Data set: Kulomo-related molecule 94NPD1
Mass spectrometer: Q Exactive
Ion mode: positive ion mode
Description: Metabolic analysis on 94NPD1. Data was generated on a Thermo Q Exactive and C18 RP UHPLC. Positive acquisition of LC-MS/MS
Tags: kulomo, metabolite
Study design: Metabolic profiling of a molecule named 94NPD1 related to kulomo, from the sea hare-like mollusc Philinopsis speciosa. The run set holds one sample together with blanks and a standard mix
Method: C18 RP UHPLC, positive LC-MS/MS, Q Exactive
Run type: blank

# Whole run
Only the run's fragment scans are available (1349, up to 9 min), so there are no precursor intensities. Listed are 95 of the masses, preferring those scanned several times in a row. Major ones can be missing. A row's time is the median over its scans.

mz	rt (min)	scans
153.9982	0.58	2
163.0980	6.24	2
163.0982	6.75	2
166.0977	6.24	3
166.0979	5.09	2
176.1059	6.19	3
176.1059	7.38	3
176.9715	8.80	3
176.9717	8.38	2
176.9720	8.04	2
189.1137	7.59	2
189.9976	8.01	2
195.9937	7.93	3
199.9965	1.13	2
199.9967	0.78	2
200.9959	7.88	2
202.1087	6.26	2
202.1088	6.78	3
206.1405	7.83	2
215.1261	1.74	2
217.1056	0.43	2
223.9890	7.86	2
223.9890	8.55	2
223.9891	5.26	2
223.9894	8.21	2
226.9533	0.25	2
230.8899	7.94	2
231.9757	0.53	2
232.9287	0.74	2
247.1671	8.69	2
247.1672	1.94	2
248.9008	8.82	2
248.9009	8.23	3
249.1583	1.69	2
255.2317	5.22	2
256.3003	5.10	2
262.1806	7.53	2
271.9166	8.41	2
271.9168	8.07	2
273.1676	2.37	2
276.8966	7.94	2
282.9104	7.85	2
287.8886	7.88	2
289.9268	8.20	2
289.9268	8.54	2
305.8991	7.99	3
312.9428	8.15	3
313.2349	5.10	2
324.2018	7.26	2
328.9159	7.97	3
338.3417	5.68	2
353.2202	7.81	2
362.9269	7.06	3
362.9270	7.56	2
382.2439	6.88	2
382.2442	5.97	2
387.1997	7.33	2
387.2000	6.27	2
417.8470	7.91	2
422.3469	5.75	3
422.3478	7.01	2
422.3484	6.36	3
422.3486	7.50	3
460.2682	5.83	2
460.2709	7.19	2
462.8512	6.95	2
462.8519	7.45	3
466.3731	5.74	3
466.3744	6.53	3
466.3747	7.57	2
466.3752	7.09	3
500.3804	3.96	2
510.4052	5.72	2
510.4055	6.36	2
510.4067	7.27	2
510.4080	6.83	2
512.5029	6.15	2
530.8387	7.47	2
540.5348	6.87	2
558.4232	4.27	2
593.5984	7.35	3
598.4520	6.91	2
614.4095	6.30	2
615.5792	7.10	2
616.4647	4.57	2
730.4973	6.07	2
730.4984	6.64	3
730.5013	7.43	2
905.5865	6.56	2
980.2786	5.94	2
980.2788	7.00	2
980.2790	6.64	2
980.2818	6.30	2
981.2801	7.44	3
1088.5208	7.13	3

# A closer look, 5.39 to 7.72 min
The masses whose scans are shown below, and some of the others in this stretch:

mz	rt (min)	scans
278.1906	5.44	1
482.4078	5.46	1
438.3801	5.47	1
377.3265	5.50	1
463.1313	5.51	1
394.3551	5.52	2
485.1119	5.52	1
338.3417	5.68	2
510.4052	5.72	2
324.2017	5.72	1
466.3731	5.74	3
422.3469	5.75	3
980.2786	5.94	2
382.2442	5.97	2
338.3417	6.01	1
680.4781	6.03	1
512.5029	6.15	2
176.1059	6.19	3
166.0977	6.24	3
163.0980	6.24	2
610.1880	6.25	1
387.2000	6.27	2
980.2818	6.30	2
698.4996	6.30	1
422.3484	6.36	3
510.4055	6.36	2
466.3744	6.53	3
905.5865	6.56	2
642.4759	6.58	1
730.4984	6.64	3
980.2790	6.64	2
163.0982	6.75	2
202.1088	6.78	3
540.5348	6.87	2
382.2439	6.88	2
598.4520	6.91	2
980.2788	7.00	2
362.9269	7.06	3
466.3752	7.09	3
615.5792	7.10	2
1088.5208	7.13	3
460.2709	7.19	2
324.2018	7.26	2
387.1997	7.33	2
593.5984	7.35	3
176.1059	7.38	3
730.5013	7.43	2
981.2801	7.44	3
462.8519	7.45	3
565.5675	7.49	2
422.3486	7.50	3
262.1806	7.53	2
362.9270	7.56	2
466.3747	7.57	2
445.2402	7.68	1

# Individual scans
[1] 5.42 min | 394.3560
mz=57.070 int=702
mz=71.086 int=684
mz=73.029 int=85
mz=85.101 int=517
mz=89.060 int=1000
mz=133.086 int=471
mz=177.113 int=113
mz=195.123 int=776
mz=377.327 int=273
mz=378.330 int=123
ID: Ion C21H48NO5+, likely [M+NH4]+ of C21H44O5; structure open. Likely class: Organooxygen compounds.
Assigned peaks:
  57.070 = C4H9+
  71.086 = C5H11+
  73.029 = C3H5O2+
  85.101 = C6H13+
  195.123 = C8H19O5+ loss of C13H29N
  377.327 = C21H45O5+ loss of NH3

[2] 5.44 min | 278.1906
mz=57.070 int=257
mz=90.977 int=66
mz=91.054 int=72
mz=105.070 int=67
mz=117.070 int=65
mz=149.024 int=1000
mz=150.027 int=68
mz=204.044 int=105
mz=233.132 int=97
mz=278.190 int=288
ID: Composition C20H24N+; not identified further. Much of the strong signal is not assigned to this ion.

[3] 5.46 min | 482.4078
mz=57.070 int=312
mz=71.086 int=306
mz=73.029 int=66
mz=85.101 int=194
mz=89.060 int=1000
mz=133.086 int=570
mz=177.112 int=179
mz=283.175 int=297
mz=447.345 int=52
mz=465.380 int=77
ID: Ion C25H56NO7+, likely [M+NH4]+ of C25H52O7; structure open. Likely class: Organooxygen compounds.
Assigned peaks:
  57.070 = C4H9+
  71.086 = C5H11+
  73.029 = C3H5O2+
  85.101 = C6H13+
  283.175 = C12H27O7+ loss of C13H29N
  465.380 = C25H53O7+ loss of NH3

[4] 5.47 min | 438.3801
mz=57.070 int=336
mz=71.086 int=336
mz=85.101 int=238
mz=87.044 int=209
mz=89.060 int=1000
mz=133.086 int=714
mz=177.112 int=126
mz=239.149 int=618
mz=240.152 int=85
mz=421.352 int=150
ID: Ion C23H52NO6+, likely [M+NH4]+ of C23H48O6; structure open. Likely class: Organooxygen compounds.
Assigned peaks:
  57.070 = C4H9+
  71.086 = C5H11+
  85.101 = C6H13+
  87.044 = C4H7O2+
  239.149 = C10H23O6+ loss of C13H29N
  421.352 = C23H49O6+ loss of NH3
Chance of each structure for C23H48O6 [M+NH4]+:
  2-[2-[2-[2-(2-tridecoxyethoxy)ethoxy]ethoxy]ethoxy]ethanol, CCCCCCCCCCCCCOCCOCCOCCOCCOCCO 0.49
  none of these 0.51

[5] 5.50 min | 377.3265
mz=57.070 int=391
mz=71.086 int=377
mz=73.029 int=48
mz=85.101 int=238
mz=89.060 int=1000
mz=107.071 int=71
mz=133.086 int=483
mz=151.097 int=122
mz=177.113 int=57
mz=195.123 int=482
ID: Appears at about the same time as scan 1, and together they fit one molecule, C21H44O5, as [M+NH4]+ there and [M+H]+ here. So this ion is probably C21H45O5+.
Assigned peaks:
  57.070 = C4H9+
  71.086 = C5H11+
  73.029 = C3H5O2+
  85.101 = C6H13+
  107.071 = C4H11O3+
  151.097 = C6H15O4+
  195.123 = C8H19O5+ loss of C13H26
Chance of each structure for C21H44O5 [M+H]+:
  2-[2-[2-(2-tridecoxyethoxy)ethoxy]ethoxy]ethanol, CCCCCCCCCCCCCOCCOCCOCCOCCO 0.44
  none of these 0.56

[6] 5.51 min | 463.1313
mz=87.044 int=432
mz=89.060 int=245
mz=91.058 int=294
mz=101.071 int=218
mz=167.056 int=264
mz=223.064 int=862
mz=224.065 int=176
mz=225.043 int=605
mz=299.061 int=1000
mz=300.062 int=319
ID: Likely siloxane background ion.

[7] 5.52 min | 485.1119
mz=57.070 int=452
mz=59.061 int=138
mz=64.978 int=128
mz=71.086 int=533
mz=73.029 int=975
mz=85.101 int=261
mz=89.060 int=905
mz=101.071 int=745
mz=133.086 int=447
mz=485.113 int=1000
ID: Composition C23H21F3N2NaO3S+; not identified further. This ion alone may not settle the call.
Assigned peaks:
  57.070 = C4H9+
  59.061 = C2H7N2+
  71.086 = C5H11+
  73.029 = C3H5O2+
  85.101 = C6H13+
  101.071 = C4H9N2O+
  485.113 = C23H21F3N2NaO3S+ precursor

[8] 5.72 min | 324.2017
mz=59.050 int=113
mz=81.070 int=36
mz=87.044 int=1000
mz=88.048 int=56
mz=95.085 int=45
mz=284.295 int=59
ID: Ion C14H30NO7+, likely [M+NH4]+ of C14H26O7; structure open.
Assigned peaks:
  59.050 = C3H7O+
  87.044 = C4H7O2+
  95.085 = C7H11+

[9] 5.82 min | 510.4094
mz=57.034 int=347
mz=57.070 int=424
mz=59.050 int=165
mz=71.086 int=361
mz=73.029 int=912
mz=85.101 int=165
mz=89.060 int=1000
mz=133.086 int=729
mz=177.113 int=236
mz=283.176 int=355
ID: Low-mass fragments fit 89.060 C4H9O2+, 85.101 C6H13+, 73.029 C3H5O2+, 71.086 C5H11+, 59.050 C3H7O+, 57.070 C4H9+, 57.034 C3H5O+. Often a marker: 89.060 (polyethylene glycol unit); isomers are possible.

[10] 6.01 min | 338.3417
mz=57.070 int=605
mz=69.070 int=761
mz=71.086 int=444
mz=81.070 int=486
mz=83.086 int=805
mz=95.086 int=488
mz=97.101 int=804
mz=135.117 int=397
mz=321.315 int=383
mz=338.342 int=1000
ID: Ion C22H44NO+, likely [M+H]+ of C22H43NO; structure open. Likely class: Fatty Acyls.
Assigned peaks:
  57.070 = C4H9+
  69.070 = C5H9+
  71.086 = C5H11+
  81.070 = C6H9+
  83.086 = C6H11+
  95.086 = C7H11+
  97.101 = C7H13+
  135.117 = C10H15+
  321.315 = C22H41O+ loss of NH3
  338.342 = C22H44NO+ precursor

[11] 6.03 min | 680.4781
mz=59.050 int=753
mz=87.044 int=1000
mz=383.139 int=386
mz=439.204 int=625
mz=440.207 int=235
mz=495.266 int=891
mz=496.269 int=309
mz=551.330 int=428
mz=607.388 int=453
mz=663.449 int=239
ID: Best ion formula, uncertain: C42H67NO4P+.
Assigned peaks:
  59.050 = C3H7O+
  383.139 = C22H24O4P+
  439.204 = C26H32O4P+
  495.266 = C30H40O4P+ loss of C12H27N
  551.330 = C34H48O4P+ loss of C8H19N
  607.388 = C38H56O4P+ loss of C4H11N
  663.449 = C42H64O4P+ loss of NH3
Chance of each structure for C42H63O4P [M+NH4]+:
  Tris(2,4-di-tert-butylphenyl)phosphate, CC(C)(C)c1ccc(OP(=O)(Oc2ccc(C(C)(C)C)cc2C(C)(C)C)Oc2ccc(C(C)(C)C)cc2C(C)(C)C)c(C(C)(C)C)c1 0.24
  tris(3,5-ditert-butylphenyl) phosphate, CC(C)(C)c1cc(OP(=O)(Oc2cc(C(C)(C)C)cc(C(C)(C)C)c2)Oc2cc(C(C)(C)C)cc(C(C)(C)C)c2)cc(C(C)(C)C)c1 0.07
  tris(2,5-ditert-butylphenyl) phosphate, CC(C)(C)c1ccc(C(C)(C)C)c(OP(=O)(Oc2cc(C(C)(C)C)ccc2C(C)(C)C)Oc2cc(C(C)(C)C)ccc2C(C)(C)C)c1 0.04
  none of these 0.65

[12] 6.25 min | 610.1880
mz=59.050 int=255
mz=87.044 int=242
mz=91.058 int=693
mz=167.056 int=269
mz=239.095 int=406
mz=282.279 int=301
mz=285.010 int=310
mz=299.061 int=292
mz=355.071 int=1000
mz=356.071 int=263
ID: Likely siloxane background ion.

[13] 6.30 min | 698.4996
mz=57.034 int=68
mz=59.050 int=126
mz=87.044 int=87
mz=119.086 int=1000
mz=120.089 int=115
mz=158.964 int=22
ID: Low-mass fragments fit 87.044 C4H7O2+, 59.050 C3H7O+, 57.034 C3H5O+.

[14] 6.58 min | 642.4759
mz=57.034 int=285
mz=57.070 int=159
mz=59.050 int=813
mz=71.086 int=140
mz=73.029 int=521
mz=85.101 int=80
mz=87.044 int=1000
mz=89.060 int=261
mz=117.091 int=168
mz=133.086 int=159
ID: Low-mass fragments fit 89.060 C4H9O2+, 87.044 C4H7O2+, 85.101 C6H13+, 73.029 C3H5O2+, 71.086 C5H11+, 59.050 C3H7O+, 57.070 C4H9+, 57.034 C3H5O+. Often a marker: 89.060 (polyethylene glycol unit); isomers are possible.

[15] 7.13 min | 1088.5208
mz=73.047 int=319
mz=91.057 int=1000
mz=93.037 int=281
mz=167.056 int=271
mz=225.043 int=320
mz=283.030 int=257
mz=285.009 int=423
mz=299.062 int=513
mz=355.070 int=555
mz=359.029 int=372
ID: Likely siloxane background ion.

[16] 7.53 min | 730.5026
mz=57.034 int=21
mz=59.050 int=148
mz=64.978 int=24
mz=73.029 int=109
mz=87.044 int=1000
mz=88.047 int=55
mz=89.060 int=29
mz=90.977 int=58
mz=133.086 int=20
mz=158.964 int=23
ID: Best ion formula, uncertain: C35H72NO14+.
Assigned peaks:
  59.050 = C3H7O+
  73.029 = C3H5O2+
  87.044 = C4H7O2+

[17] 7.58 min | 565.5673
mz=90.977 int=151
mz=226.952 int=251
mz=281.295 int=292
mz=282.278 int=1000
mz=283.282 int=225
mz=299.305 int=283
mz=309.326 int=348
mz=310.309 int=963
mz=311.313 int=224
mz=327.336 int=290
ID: Likely N-[2-(hexadecanoylamino)ethyl]octadecanamide, CCCCCCCCCCCCCCCCCC(=O)NCCNC(=O)CCCCCCCCCCCCCCC or a close isomer (C36H72N2O2, [M+H]+).
Assigned peaks:
  281.295 = C18H37N2+
  282.278 = C18H36NO+
  299.305 = C18H39N2O+
  309.326 = C20H41N2+
  310.309 = C20H40NO+
  327.336 = C20H43N2O+

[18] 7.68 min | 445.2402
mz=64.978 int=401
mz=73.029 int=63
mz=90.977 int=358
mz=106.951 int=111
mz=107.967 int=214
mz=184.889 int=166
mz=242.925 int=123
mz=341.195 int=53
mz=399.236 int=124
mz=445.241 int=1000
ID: Mass differences fit CH2O2 to 399.236. Low-mass fragments fit 73.029 C3H5O2+.

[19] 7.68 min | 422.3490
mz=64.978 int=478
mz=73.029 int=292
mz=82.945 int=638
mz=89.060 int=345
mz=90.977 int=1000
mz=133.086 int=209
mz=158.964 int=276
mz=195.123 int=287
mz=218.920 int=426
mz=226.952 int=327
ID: Composition C22H48NO6+; not identified further. A better scan would help confirm this. Much of the strong signal is not assigned to this ion.

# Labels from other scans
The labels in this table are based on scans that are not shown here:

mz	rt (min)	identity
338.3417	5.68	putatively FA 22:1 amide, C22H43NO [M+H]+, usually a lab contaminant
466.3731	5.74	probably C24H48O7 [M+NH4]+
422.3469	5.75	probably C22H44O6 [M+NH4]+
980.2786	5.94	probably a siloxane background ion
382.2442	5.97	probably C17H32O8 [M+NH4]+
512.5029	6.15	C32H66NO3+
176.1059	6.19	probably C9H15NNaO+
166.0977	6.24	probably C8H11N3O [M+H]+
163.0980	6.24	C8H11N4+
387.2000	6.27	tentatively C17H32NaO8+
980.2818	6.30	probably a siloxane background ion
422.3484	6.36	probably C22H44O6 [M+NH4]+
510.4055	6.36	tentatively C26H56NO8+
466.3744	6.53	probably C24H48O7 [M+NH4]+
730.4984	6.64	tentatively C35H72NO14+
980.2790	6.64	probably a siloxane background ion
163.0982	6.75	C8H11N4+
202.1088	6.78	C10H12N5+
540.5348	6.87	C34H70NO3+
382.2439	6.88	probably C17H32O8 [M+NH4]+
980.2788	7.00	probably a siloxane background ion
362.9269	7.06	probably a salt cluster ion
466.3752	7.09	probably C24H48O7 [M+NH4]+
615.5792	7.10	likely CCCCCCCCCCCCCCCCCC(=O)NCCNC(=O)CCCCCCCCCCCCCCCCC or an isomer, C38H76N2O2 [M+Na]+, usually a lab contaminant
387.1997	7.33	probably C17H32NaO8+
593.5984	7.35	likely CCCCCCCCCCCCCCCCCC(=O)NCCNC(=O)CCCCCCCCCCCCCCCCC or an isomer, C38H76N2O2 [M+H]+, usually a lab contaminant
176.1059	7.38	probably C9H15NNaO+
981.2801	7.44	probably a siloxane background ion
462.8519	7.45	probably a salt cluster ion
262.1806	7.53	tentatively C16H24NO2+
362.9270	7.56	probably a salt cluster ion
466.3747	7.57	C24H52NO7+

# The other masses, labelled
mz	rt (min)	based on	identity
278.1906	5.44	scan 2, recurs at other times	probably C20H24N+ (the spectrum may be mixed) (perhaps background, or a peak's tail)
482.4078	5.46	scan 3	probably C25H52O7 [M+NH4]+, in a PEG-type series, so probably a contaminant
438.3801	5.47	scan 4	probably C23H48O6 [M+NH4]+, in a PEG-type series, so probably a contaminant
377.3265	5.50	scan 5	probably C21H44O5 [M+H]+
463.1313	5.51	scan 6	probably a siloxane background ion
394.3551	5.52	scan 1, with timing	probably [M+NH4]+ of the molecule that gives 377.3265 (C21H44O5)
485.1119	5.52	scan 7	probably C23H21F3N2NaO3S+
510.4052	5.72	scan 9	unlabelled
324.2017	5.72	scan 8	probably C14H26O7 [M+NH4]+
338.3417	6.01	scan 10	probably C22H43NO [M+H]+
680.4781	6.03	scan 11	tentatively C42H67NO4P+
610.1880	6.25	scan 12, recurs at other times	probably a siloxane background ion (perhaps background, or a peak's tail)
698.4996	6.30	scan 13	unlabelled
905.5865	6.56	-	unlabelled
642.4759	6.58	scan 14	unlabelled
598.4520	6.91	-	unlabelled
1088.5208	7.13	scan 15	probably a siloxane background ion
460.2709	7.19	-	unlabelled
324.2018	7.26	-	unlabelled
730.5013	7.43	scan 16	tentatively C35H72NO14+
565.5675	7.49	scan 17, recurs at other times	likely N-[2-(hexadecanoylamino)ethyl]octadecanamide or an isomer, C36H72N2O2 [M+H]+, usually a lab contaminant (perhaps background, or a peak's tail)
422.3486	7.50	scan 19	probably C22H48NO6+ (the spectrum may be mixed)
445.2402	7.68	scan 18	unlabelled

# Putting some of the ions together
- At 5.50 min, 2 masses probably come from one molecule, C21H44O5: 377.3265 [M+H]+ and 394.3551 [M+NH4]+.